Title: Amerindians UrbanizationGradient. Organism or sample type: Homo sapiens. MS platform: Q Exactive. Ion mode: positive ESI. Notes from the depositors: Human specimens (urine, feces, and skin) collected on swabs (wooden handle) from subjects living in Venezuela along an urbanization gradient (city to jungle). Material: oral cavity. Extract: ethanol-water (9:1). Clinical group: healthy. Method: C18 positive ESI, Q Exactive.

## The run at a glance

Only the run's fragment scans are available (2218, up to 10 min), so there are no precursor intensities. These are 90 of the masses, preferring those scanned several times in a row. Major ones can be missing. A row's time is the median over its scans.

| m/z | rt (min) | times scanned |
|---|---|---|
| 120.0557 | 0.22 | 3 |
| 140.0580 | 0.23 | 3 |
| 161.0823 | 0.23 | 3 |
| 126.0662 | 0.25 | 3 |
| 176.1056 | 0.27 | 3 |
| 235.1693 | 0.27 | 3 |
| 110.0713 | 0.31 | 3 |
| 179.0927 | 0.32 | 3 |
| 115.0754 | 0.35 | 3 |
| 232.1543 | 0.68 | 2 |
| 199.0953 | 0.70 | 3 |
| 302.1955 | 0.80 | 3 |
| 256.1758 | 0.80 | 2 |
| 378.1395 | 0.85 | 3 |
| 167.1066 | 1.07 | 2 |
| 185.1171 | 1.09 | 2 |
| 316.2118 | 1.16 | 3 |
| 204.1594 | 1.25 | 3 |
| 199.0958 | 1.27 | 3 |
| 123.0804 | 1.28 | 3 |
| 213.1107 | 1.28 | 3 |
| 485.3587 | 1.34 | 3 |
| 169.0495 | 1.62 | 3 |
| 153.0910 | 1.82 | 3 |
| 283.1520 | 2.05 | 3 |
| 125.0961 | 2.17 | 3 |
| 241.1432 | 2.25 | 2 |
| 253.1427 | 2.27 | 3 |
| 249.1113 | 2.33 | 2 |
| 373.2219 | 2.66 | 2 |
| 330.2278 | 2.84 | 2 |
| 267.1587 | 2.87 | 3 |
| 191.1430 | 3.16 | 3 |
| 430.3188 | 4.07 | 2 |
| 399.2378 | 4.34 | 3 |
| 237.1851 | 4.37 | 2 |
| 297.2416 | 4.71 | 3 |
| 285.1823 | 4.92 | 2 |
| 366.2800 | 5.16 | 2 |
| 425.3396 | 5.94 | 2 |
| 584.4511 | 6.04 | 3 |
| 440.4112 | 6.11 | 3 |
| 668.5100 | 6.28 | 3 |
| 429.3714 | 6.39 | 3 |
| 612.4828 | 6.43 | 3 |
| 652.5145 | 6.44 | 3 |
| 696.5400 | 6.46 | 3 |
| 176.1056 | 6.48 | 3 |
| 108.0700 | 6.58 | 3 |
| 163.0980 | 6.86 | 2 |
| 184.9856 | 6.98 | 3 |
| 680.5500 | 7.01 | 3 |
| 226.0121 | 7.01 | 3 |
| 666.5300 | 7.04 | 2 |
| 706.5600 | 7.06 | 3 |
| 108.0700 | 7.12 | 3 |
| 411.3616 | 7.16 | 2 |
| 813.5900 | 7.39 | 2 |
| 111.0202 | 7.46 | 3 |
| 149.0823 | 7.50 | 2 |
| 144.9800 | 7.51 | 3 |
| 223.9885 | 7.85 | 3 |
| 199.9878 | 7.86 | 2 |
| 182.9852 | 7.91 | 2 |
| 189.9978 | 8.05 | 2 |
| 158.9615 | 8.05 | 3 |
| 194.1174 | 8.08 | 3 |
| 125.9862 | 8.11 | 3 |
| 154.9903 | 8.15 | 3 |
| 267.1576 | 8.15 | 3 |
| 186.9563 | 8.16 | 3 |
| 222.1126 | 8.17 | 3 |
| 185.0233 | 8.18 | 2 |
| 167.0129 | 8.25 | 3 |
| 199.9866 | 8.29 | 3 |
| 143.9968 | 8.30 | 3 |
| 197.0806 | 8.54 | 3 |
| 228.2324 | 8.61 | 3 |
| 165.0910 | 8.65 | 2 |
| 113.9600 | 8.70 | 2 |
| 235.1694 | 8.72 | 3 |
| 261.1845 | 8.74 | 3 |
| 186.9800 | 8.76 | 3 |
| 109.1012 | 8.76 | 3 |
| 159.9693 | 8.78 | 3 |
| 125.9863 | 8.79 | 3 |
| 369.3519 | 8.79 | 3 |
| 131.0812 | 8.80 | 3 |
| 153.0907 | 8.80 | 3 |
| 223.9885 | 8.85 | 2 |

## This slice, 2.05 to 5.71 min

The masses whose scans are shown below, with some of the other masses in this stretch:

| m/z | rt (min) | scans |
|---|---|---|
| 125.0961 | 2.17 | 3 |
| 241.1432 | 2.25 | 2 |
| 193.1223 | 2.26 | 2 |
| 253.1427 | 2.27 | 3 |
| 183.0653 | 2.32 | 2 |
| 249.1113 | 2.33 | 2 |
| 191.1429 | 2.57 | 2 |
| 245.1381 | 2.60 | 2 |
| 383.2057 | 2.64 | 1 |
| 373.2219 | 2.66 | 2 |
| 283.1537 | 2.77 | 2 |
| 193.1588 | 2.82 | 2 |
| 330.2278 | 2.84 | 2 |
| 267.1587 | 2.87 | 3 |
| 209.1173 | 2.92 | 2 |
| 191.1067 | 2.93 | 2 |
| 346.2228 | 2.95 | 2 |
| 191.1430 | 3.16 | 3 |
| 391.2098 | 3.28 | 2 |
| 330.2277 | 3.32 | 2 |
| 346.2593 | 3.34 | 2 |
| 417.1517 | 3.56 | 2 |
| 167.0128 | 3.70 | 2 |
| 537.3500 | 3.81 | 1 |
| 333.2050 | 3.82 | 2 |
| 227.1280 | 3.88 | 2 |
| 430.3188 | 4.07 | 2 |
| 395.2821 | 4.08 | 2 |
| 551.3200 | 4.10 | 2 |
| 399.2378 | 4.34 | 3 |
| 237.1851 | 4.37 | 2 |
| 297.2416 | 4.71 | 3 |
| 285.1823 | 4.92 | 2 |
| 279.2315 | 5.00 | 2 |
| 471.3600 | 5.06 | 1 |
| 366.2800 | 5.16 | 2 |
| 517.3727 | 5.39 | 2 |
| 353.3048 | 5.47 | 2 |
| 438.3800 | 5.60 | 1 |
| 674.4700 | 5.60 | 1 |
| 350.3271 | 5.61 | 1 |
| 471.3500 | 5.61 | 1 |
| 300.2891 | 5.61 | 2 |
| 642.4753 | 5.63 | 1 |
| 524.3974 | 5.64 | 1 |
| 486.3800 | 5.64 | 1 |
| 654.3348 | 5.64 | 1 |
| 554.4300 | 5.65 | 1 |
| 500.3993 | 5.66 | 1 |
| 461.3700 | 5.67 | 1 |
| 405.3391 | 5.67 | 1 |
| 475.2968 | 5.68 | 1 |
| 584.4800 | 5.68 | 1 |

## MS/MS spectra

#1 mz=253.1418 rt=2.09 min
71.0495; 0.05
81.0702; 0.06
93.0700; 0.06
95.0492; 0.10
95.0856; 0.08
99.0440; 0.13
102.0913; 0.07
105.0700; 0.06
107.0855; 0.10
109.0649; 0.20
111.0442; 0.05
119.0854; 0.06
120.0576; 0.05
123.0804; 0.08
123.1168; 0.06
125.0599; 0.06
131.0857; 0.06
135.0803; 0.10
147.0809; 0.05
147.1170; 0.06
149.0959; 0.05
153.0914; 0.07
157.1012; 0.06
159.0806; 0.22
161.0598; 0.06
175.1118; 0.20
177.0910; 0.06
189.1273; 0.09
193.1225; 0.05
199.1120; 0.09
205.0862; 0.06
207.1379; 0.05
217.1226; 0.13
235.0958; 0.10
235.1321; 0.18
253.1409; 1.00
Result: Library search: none. No formula scored well. Losses from the precursor: H2O to 235.1321. Low-mass fragments fit 147.1170 C11H15+, 131.0857 C10H11+, 125.0599 C7H9O2+, 123.1168 C9H15+, 119.0854 C9H11+, 111.0442 C6H7O2+, 109.0649 C7H9O+, 107.0855 C8H11+, 105.0700 C8H9+, 95.0856 C7H11+, 95.0492 C6H7O+, 93.0700 C7H9+, 81.0702 C6H9+, 71.0495 C4H7O+.

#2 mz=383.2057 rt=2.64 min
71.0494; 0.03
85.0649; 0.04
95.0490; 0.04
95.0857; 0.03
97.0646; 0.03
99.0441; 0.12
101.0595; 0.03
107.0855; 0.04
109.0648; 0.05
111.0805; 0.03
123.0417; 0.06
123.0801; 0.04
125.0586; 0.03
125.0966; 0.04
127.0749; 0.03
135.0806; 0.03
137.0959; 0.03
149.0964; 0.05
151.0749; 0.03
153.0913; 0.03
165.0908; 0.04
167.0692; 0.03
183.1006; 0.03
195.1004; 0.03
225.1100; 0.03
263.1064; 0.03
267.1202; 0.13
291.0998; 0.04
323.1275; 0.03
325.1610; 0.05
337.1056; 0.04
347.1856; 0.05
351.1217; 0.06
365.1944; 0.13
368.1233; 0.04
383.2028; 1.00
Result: Ion formula probably C18H32NaO7+. This scan alone may not settle the call.
Fragment ions: m/z 71.0494 C4H7O+ | m/z 85.0649 C5H9O+ | m/z 95.0490 C6H7O+ | m/z 95.0857 C7H11+ | m/z 97.0646 C6H9O+ | m/z 99.0441 C5H7O2+ | m/z 101.0595 C5H9O2+ | m/z 107.0855 C8H11+ | m/z 109.0648 C7H9O+ | m/z 111.0805 C7H11O+ | m/z 123.0417 C5H8NaO2+ | m/z 127.0749 C7H11O2+ | m/z 137.0959 C9H13O+ | m/z 149.0964 C10H13O+ | m/z 151.0749 C9H11O2+ | m/z 153.0913 C9H13O2+ | m/z 165.0908 C10H13O2+ | m/z 195.1004 C9H16NaO3+ | m/z 225.1100 C10H18NaO4+ | m/z 267.1202 C12H20NaO5+ | m/z 325.1610 C15H26NaO6+ loss of C3H6O | m/z 365.1944 C18H30NaO6+ loss of H2O | m/z 383.2028 C18H32NaO7+ (precursor)

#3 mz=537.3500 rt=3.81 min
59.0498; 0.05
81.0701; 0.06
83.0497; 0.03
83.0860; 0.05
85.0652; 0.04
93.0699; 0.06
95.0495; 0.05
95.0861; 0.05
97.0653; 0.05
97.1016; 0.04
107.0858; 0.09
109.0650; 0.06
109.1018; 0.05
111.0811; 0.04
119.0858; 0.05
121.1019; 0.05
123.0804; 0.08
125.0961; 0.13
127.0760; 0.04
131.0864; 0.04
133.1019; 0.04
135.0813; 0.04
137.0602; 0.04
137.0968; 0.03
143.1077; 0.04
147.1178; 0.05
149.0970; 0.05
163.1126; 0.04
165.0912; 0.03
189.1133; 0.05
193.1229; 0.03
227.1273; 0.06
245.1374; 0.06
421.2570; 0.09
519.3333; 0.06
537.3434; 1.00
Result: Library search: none. No formula scored well. Low-mass fragments fit 163.1126 C11H15O+, 149.0970 C10H13O+, 137.0968 C9H13O+, 131.0864 C10H11+, 127.0760 C7H11O2+, 119.0858 C9H11+, 111.0811 C7H11O+, 109.1018 C8H13+, 109.0650 C7H9O+, 107.0858 C8H11+, 97.1016 C7H13+, 97.0653 C6H9O+, 95.0861 C7H11+, 95.0495 C6H7O+, 93.0699 C7H9+, 85.0652 C5H9O+, 83.0860 C6H11+, 83.0497 C5H7O+, 81.0701 C6H9+, 59.0498 C3H7O+.

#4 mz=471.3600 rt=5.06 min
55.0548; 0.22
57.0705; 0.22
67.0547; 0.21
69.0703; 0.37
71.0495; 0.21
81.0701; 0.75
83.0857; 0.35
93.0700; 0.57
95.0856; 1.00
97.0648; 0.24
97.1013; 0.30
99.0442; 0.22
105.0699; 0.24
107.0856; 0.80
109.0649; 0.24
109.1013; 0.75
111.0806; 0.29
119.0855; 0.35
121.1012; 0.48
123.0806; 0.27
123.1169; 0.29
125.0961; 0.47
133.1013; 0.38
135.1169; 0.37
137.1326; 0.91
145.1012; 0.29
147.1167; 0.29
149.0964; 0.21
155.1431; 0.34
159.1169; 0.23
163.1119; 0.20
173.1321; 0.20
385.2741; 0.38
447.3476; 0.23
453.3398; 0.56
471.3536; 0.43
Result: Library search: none. Candidate ion formulas, none certain: C27H52O4P+, score 0.16; C29H47N2O3+, score 0.08. Low-mass fragments fit 173.1321 C13H17+, 163.1119 C11H15O+, 159.1169 C12H15+, 149.0964 C10H13O+, 147.1167 C11H15+, 145.1012 C11H13+, 137.1326 C10H17+, 135.1169 C10H15+, 123.1169 C9H15+, 119.0855 C9H11+, 111.0806 C7H11O+, 109.1013 C8H13+, 109.0649 C7H9O+, 107.0856 C8H11+, 105.0699 C8H9+, 99.0442 C5H7O2+, 97.1013 C7H13+, 95.0856 C7H11+, 93.0700 C7H9+, 83.0857 C6H11+, 81.0701 C6H9+, 71.0495 C4H7O+, 69.0703 C5H9+, 67.0547 C5H7+, 57.0705 C4H9+, 55.0548 C4H7+.

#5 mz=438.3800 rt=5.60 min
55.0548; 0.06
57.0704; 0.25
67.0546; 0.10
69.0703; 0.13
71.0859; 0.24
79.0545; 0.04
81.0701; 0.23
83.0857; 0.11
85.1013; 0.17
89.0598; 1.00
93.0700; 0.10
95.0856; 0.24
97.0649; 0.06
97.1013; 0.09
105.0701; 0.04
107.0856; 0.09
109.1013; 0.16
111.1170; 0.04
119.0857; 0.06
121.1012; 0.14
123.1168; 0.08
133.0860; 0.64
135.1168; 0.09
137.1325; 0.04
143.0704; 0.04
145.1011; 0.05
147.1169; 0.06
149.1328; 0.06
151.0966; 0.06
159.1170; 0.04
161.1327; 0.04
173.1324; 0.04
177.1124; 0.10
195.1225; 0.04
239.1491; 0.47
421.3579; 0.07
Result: C23H52NO6+; most likely C23H48O6 as [M+NH4]+. No structure assigned. This scan alone may not settle the call.
Structure candidates for C23H48O6 [M+NH4]+, most likely first: 2-[2-[2-[2-(2-tridecoxyethoxy)ethoxy]ethoxy]ethoxy]ethanol, CCCCCCCCCCCCCOCCOCCOCCOCCOCCO (18%) | other (82%)
Fragment ions: m/z 55.0548 C4H7+ | m/z 57.0704 C4H9+ | m/z 67.0546 C5H7+ | m/z 69.0703 C5H9+ | m/z 71.0859 C5H11+ | m/z 81.0701 C6H9+ | m/z 83.0857 C6H11+ | m/z 85.1013 C6H13+ | m/z 93.0700 C7H9+ | m/z 95.0856 C7H11+ | m/z 97.0649 C6H9O+ | m/z 97.1013 C7H13+ | m/z 105.0701 C8H9+ | m/z 107.0856 C8H11+ | m/z 109.1013 C8H13+ | m/z 111.1170 C8H15+ | m/z 119.0857 C9H11+ | m/z 123.1168 C9H15+ | m/z 135.1168 C10H15+ | m/z 143.0704 C7H11O3+ | m/z 145.1011 C11H13+ | m/z 147.1169 C11H15+ | m/z 149.1328 C11H17+ | m/z 151.0966 C6H15O4+ | m/z 159.1170 C12H15+ | m/z 195.1225 C8H19O5+ | m/z 239.1491 C10H23O6+

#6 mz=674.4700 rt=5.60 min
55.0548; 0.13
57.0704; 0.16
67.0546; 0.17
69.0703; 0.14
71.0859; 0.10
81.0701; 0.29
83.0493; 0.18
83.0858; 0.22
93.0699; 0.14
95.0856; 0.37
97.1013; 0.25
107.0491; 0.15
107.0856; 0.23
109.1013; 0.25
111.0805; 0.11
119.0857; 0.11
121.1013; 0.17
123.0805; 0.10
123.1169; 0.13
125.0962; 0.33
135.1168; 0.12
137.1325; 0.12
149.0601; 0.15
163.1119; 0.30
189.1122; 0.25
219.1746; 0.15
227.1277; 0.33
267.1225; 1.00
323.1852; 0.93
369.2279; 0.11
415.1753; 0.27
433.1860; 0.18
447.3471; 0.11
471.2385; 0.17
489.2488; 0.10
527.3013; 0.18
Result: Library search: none. No formula scored well. Low-mass fragments fit 163.1119 C11H15O+, 137.1325 C10H17+, 135.1168 C10H15+, 123.1169 C9H15+, 119.0857 C9H11+, 109.1013 C8H13+, 107.0856 C8H11+, 97.1013 C7H13+, 95.0856 C7H11+, 93.0699 C7H9+, 83.0858 C6H11+, 83.0493 C5H7O+, 81.0701 C6H9+, 71.0859 C5H11+, 69.0703 C5H9+, 67.0546 C5H7+, 57.0704 C4H9+, 55.0548 C4H7+.

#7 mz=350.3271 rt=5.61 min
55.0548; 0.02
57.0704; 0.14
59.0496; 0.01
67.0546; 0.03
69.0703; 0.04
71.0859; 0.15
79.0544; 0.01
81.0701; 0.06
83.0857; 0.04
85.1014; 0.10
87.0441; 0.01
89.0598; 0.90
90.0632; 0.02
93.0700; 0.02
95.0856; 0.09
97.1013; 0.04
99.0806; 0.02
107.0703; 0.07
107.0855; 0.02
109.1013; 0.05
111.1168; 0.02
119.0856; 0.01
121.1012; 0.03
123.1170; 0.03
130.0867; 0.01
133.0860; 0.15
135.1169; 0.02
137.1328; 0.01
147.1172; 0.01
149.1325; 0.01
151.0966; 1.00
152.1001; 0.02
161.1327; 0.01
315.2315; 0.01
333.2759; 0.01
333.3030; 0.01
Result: Tentatively 2-[2-(2-tridecoxyethoxy)ethoxy]ethanol, CCCCCCCCCCCCCOCCOCCOCCO or a related isomer (C19H40O4, [M+NH4]+). Class: Organooxygen compounds.
Fragment ions: m/z 57.0704 C4H9+ | m/z 71.0859 C5H11+ | m/z 81.0701 C6H9+ | m/z 83.0857 C6H11+ | m/z 85.1014 C6H13+ | m/z 95.0856 C7H11+ | m/z 107.0703 C4H11O3+ | m/z 109.1013 C8H13+ | m/z 151.0966 C6H15O4+

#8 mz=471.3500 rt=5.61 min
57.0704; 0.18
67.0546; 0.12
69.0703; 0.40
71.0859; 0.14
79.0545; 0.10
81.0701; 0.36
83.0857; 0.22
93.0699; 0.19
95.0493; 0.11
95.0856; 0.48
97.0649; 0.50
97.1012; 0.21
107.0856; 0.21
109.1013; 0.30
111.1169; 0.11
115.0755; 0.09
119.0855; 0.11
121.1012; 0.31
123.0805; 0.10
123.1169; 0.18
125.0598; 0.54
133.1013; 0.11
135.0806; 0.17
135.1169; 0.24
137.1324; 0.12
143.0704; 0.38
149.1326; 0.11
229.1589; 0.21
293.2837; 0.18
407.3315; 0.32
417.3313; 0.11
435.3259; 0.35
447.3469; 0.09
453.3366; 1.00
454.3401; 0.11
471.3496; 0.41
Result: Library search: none. No formula scored well. Low-mass fragments fit 149.1326 C11H17+, 143.0704 C7H11O3+, 137.1324 C10H17+, 135.1169 C10H15+, 125.0598 C7H9O2+, 123.1169 C9H15+, 119.0855 C9H11+, 115.0755 C6H11O2+, 111.1169 C8H15+, 109.1013 C8H13+, 107.0856 C8H11+, 97.1012 C7H13+, 97.0649 C6H9O+, 95.0856 C7H11+, 95.0493 C6H7O+, 93.0699 C7H9+, 83.0857 C6H11+, 81.0701 C6H9+, 79.0545 C6H7+, 71.0859 C5H11+, 69.0703 C5H9+, 67.0546 C5H7+, 57.0704 C4H9+.

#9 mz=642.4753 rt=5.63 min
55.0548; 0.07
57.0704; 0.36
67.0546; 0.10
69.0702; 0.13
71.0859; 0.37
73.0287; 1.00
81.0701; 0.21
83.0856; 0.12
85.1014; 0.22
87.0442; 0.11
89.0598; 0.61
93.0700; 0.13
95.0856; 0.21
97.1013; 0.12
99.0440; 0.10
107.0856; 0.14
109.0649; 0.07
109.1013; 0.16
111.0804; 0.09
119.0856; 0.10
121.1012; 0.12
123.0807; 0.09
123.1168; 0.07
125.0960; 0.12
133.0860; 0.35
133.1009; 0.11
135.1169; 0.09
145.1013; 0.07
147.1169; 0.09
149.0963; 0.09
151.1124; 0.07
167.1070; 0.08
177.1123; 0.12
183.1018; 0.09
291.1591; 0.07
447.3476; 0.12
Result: C32H68NO11+; most likely C32H64O11 as [M+NH4]+. No structure assigned. This scan alone may not settle the call.
Structure candidates for C32H64O11 [M+NH4]+, most likely first: CCCCCCCCCCCCCOCCOCCOCCOCCOCCOCCOCCOCCOCCOC=O (in silico) (11%) | CCCCCCCCCCCCCOCCOCCOCCOCCOCCOCCOCCOCCOCCC(=O)O (4%) | other (85%)
Fragment ions: m/z 55.0548 C4H7+ | m/z 57.0704 C4H9+ | m/z 67.0546 C5H7+ | m/z 69.0702 C5H9+ | m/z 71.0859 C5H11+ | m/z 73.0287 C3H5O2+ | m/z 81.0701 C6H9+ | m/z 83.0856 C6H11+ | m/z 85.1014 C6H13+ | m/z 87.0442 C4H7O2+ | m/z 89.0598 C4H9O2+ | m/z 93.0700 C7H9+ | m/z 95.0856 C7H11+ | m/z 97.1013 C7H13+ | m/z 99.0440 C5H7O2+ | m/z 107.0856 C8H11+ | m/z 109.0649 C7H9O+ | m/z 109.1013 C8H13+ | m/z 111.0804 C7H11O+ | m/z 119.0856 C9H11+ | m/z 123.1168 C9H15+ | m/z 135.1169 C10H15+ | m/z 145.1013 C11H13+ | m/z 147.1169 C11H15+ | m/z 149.0963 C10H13O+ | m/z 151.1124 C10H15O+ | m/z 167.1070 C10H15O2+ | m/z 177.1123 C8H17O4+ | m/z 183.1018 C10H15O3+ | m/z 291.1591 C17H23O4+

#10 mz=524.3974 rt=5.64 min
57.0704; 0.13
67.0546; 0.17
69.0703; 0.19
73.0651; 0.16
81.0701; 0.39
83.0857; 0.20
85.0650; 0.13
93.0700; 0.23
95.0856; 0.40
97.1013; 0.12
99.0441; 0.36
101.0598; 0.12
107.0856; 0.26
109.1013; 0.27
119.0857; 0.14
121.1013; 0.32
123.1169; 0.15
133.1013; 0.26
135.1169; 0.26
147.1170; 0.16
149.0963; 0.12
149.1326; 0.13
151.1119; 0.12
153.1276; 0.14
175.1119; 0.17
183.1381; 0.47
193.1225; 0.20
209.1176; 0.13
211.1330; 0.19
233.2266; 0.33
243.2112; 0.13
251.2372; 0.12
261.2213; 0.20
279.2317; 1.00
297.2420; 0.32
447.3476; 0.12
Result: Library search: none. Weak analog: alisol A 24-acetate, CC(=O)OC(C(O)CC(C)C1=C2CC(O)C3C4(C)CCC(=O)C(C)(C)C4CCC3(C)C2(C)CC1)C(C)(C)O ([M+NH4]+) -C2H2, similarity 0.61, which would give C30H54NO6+. Candidate ion formulas, none certain: C27H58NO6S+, score 0.69. If C27H58NO6S+: fragments: 279.2317 C18H31O2+, 261.2213 C18H29O+, 251.2372 C17H31O+, 243.2112 C18H27+, 233.2266 C17H29+, 211.1330 C12H19O3+, 209.1176 C12H17O3+, 193.1225 C12H17O2+, 183.1381 C11H19O2+, 175.1119 C12H15O+, 153.1276 C10H17O+, 151.1119 C10H15O+, 149.1326 C11H17+, 149.0963 C10H13O+, 147.1170 C11H15+, 135.1169 C10H15+, 123.1169 C9H15+, 119.0857 C9H11+, 109.1013 C8H13+, 107.0856 C8H11+, 101.0598 C5H9O2+, 99.0441 C5H7O2+, 97.1013 C7H13+, 95.0856 C7H11+, 93.0700 C7H9+, 85.0650 C5H9O+, 83.0857 C6H11+, 81.0701 C6H9+, 73.0651 C4H9O+, 69.0703 C5H9+, 67.0546 C5H7+, 57.0704 C4H9+.

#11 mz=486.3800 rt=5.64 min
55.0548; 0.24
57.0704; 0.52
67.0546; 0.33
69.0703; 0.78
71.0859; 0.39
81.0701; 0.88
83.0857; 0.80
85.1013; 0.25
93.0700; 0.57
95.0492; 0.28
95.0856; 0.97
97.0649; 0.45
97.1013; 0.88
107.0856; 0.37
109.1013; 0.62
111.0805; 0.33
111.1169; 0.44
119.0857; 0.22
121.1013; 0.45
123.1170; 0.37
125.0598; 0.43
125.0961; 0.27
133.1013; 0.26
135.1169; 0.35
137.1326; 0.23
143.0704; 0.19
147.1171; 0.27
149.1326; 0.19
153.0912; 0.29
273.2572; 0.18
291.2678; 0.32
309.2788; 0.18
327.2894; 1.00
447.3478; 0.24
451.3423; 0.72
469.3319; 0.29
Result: Ion formula probably C27H52NO6+.
Fragment ions: m/z 55.0548 C4H7+ | m/z 57.0704 C4H9+ | m/z 67.0546 C5H7+ | m/z 69.0703 C5H9+ | m/z 71.0859 C5H11+ | m/z 81.0701 C6H9+ | m/z 83.0857 C6H11+ | m/z 85.1013 C6H13+ | m/z 93.0700 C7H9+ | m/z 95.0492 C6H7O+ | m/z 95.0856 C7H11+ | m/z 97.0649 C6H9O+ | m/z 97.1013 C7H13+ | m/z 107.0856 C8H11+ | m/z 109.1013 C8H13+ | m/z 111.0805 C7H11O+ | m/z 111.1169 C8H15+ | m/z 119.0857 C9H11+ | m/z 123.1170 C9H15+ | m/z 125.0598 C7H9O2+ | m/z 135.1169 C10H15+ | m/z 137.1326 C10H17+ | m/z 143.0704 C7H11O3+ | m/z 147.1171 C11H15+ | m/z 149.1326 C11H17+ | m/z 153.0912 C9H13O2+ | m/z 291.2678 C20H35O+ | m/z 309.2788 C20H37O2+ | m/z 327.2894 C20H39O3+ | m/z 451.3423 C27H47O5+ loss of H2O + NH3

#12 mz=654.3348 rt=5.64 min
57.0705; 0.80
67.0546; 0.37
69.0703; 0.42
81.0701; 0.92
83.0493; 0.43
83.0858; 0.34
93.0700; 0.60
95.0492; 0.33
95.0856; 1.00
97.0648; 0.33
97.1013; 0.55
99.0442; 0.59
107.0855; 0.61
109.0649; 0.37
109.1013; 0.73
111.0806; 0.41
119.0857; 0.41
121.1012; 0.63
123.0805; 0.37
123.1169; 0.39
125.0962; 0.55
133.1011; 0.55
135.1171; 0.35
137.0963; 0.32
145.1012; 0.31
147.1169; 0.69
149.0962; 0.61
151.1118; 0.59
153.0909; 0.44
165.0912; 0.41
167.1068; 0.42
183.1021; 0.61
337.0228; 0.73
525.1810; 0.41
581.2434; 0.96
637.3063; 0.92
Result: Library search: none. Candidate ion formulas, none certain: C29H52NO15+, score 0.48. Low-mass fragments fit 149.0962 C10H13O+, 147.1169 C11H15+, 145.1012 C11H13+, 137.0963 C9H13O+, 135.1171 C10H15+, 123.1169 C9H15+, 119.0857 C9H11+, 111.0806 C7H11O+, 109.1013 C8H13+, 109.0649 C7H9O+, 107.0855 C8H11+, 99.0442 C5H7O2+, 97.1013 C7H13+, 95.0856 C7H11+, 95.0492 C6H7O+, 93.0700 C7H9+, 83.0858 C6H11+, 83.0493 C5H7O+, 81.0701 C6H9+, 69.0703 C5H9+, 67.0546 C5H7+, 57.0705 C4H9+.

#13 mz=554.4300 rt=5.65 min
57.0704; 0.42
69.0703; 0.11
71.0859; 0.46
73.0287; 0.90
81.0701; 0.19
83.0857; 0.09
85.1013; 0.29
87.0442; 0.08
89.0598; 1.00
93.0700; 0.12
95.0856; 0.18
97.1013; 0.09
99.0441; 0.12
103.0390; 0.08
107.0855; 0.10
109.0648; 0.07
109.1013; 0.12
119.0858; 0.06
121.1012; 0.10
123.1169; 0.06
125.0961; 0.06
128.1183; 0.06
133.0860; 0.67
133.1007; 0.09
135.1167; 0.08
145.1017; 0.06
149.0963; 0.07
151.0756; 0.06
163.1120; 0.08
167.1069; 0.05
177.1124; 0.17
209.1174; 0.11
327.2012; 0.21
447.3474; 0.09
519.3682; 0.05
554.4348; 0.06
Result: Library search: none. No formula scored well. Low-mass fragments fit 163.1120 C11H15O+, 149.0963 C10H13O+, 145.1017 C11H13+, 135.1167 C10H15+, 128.1183 C6H14N3+, 123.1169 C9H15+, 119.0858 C9H11+, 109.1013 C8H13+, 107.0855 C8H11+, 103.0390 C4H7O3+, 99.0441 C5H7O2+, 97.1013 C7H13+, 95.0856 C7H11+, 93.0700 C7H9+, 89.0598 C4H9O2+, 87.0442 C4H7O2+, 85.1013 C6H13+, 83.0857 C6H11+, 81.0701 C6H9+, 73.0287 C3H5O2+, 71.0859 C5H11+, 69.0703 C5H9+, 57.0704 C4H9+. Often a marker: 89.0598 (polyethylene glycol unit); isomers are possible.

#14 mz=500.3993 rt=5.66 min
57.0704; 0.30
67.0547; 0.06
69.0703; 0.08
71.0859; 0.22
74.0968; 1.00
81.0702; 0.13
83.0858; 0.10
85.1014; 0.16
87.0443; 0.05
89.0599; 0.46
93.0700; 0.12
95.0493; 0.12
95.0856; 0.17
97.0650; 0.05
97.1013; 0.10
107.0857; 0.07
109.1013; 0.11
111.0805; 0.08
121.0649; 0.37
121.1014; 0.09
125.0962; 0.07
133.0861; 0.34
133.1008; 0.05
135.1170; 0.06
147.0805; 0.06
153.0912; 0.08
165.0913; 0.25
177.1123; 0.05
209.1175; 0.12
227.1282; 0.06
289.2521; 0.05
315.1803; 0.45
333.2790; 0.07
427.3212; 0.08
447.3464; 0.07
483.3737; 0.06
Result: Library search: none. No formula scored well. Low-mass fragments fit 135.1170 C10H15+, 121.0649 C8H9O+, 111.0805 C7H11O+, 109.1013 C8H13+, 107.0857 C8H11+, 97.1013 C7H13+, 95.0856 C7H11+, 95.0493 C6H7O+, 93.0700 C7H9+, 89.0599 C4H9O2+, 87.0443 C4H7O2+, 85.1014 C6H13+, 83.0858 C6H11+, 81.0702 C6H9+, 74.0968 C4H12N+, 71.0859 C5H11+, 69.0703 C5H9+, 67.0547 C5H7+, 57.0704 C4H9+. Often a marker: 89.0599 (polyethylene glycol unit); isomers are possible.

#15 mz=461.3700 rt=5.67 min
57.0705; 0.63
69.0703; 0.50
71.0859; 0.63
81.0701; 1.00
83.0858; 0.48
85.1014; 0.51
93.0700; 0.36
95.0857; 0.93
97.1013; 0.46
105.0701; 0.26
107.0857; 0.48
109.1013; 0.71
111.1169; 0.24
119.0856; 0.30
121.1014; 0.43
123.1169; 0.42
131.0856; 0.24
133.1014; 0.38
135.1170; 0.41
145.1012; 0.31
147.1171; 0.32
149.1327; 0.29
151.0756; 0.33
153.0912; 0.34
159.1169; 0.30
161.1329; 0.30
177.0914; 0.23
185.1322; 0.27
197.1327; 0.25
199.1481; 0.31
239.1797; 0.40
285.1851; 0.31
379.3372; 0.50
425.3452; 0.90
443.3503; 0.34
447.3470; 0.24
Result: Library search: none. No formula scored well. Low-mass fragments fit 161.1329 C12H17+, 159.1169 C12H15+, 149.1327 C11H17+, 147.1171 C11H15+, 145.1012 C11H13+, 135.1170 C10H15+, 131.0856 C10H11+, 123.1169 C9H15+, 119.0856 C9H11+, 111.1169 C8H15+, 109.1013 C8H13+, 107.0857 C8H11+, 105.0701 C8H9+, 97.1013 C7H13+, 95.0857 C7H11+, 93.0700 C7H9+, 85.1014 C6H13+, 83.0858 C6H11+, 81.0701 C6H9+, 71.0859 C5H11+, 69.0703 C5H9+, 57.0705 C4H9+.

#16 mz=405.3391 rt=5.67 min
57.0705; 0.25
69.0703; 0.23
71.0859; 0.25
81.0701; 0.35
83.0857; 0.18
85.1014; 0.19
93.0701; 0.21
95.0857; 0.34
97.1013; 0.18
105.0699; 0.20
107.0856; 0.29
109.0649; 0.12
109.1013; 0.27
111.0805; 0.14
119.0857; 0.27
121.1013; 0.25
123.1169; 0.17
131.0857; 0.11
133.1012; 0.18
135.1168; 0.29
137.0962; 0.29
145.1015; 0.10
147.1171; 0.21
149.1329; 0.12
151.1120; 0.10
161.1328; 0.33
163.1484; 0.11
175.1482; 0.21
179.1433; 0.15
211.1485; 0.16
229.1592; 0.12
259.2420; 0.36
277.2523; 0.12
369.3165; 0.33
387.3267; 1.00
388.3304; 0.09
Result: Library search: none. No formula scored well. Low-mass fragments fit 163.1484 C12H19+, 161.1328 C12H17+, 151.1120 C10H15O+, 149.1329 C11H17+, 147.1171 C11H15+, 145.1015 C11H13+, 137.0962 C9H13O+, 135.1168 C10H15+, 131.0857 C10H11+, 123.1169 C9H15+, 119.0857 C9H11+, 111.0805 C7H11O+, 109.1013 C8H13+, 109.0649 C7H9O+, 107.0856 C8H11+, 105.0699 C8H9+, 97.1013 C7H13+, 95.0857 C7H11+, 93.0701 C7H9+, 85.1014 C6H13+, 83.0857 C6H11+, 81.0701 C6H9+, 71.0859 C5H11+, 69.0703 C5H9+, 57.0705 C4H9+.

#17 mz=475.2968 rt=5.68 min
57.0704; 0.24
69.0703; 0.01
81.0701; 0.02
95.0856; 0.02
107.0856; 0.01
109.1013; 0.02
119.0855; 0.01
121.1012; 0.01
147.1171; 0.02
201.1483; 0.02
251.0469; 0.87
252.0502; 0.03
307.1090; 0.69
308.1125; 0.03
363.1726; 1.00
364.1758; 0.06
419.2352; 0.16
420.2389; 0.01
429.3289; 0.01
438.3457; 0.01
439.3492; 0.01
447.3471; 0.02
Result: Tentatively bis(2,4-ditert-butylphenyl) hydrogen phosphate, CC(C)(C)c1ccc(OP(=O)(O)Oc2ccc(C(C)(C)C)cc2C(C)(C)C)c(C(C)(C)C)c1 (C28H43O4P, [M+H]+). Class: Organic phosphoric acids and derivatives.
Structure candidates for C28H43O4P [M+H]+, most likely first: bis(2,4-ditert-butylphenyl) hydrogen phosphate, CC(C)(C)c1ccc(OP(=O)(O)Oc2ccc(C(C)(C)C)cc2C(C)(C)C)c(C(C)(C)C)c1 (58%) | other (42%)
Fragment ions: m/z 57.0704 C4H9+ | m/z 251.0469 C12H12O4P+ | m/z 307.1090 C16H20O4P+ | m/z 363.1726 C20H28O4P+ | m/z 419.2352 C24H36O4P+ loss of C4H8

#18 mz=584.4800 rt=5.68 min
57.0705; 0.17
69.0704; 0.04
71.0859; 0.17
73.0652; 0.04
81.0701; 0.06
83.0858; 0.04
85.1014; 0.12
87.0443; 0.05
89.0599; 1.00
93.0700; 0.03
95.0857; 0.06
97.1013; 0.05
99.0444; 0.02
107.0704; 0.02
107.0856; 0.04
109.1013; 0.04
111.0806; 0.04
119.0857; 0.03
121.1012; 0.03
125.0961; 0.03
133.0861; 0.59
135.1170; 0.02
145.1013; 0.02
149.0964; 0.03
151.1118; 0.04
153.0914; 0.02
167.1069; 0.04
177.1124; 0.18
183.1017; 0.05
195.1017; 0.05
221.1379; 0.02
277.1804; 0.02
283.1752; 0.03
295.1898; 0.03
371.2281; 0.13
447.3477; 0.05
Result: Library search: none. No formula scored well. Low-mass fragments fit 95.0857 C7H11+, 89.0599 C4H9O2+, 87.0443 C4H7O2+, 85.1014 C6H13+, 81.0701 C6H9+, 71.0859 C5H11+, 57.0705 C4H9+. Often a marker: 89.0599 (polyethylene glycol unit); isomers are possible.

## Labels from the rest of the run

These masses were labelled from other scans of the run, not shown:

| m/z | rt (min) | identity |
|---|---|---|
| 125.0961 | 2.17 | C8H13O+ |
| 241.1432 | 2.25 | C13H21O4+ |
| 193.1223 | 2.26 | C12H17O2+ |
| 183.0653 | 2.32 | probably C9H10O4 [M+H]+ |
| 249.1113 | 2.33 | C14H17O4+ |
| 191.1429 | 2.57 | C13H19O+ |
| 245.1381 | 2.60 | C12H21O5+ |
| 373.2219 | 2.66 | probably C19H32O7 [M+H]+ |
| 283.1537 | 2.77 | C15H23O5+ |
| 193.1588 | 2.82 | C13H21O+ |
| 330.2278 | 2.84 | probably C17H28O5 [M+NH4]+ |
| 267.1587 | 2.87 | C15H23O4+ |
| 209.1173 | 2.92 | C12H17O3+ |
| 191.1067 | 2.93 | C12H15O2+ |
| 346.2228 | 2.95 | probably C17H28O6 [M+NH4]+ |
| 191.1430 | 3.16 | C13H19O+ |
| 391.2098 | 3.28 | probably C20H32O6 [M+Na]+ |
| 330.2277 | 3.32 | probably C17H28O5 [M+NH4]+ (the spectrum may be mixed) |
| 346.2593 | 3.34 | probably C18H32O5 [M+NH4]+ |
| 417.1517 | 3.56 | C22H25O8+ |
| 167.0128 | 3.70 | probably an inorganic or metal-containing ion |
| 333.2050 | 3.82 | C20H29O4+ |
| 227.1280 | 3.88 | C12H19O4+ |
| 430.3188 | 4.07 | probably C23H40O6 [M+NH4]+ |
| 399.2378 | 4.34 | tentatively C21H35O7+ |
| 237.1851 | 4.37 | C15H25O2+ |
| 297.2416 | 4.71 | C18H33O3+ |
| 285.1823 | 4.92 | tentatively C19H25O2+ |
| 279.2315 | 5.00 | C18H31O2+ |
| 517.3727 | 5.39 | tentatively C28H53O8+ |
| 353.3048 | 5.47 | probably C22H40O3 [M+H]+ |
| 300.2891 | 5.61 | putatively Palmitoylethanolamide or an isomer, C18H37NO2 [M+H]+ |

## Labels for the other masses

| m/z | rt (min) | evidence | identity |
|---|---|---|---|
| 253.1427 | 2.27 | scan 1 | unlabelled |
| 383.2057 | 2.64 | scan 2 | tentatively C18H32NaO7+ |
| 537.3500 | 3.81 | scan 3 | unlabelled |
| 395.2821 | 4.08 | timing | probably [M+H-H2O]+ of the molecule that gives 430.3188 (C23H40O6) |
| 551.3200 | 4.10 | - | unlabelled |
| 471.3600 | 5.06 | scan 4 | unlabelled |
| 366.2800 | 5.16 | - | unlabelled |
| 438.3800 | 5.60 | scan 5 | probably C23H48O6 [M+NH4]+ |
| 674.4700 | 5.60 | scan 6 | unlabelled |
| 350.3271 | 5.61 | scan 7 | tentatively 2-[2-(2-tridecoxyethoxy)ethoxy]ethanol or an isomer, C19H40O4 [M+NH4]+, usually a lab contaminant |
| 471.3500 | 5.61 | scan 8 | unlabelled |
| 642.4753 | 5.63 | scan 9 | probably C32H64O11 [M+NH4]+ |
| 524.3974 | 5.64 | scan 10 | unlabelled |
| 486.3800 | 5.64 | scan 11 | tentatively C27H52NO6+ |
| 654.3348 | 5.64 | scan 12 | unlabelled |
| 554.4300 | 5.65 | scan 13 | unlabelled |
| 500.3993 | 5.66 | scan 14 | unlabelled |
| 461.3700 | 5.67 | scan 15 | unlabelled |
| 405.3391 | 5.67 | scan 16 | unlabelled |
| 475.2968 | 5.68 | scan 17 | tentatively bis(2,4-ditert-butylphenyl) hydrogen phosphate, C28H43O4P [M+H]+, usually a lab contaminant |
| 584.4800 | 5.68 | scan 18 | unlabelled |

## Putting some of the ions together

- At 4.07 min, 2 masses probably come from one molecule, C23H40O6: 430.3188 [M+NH4]+ and 395.2821 [M+H-H2O]+.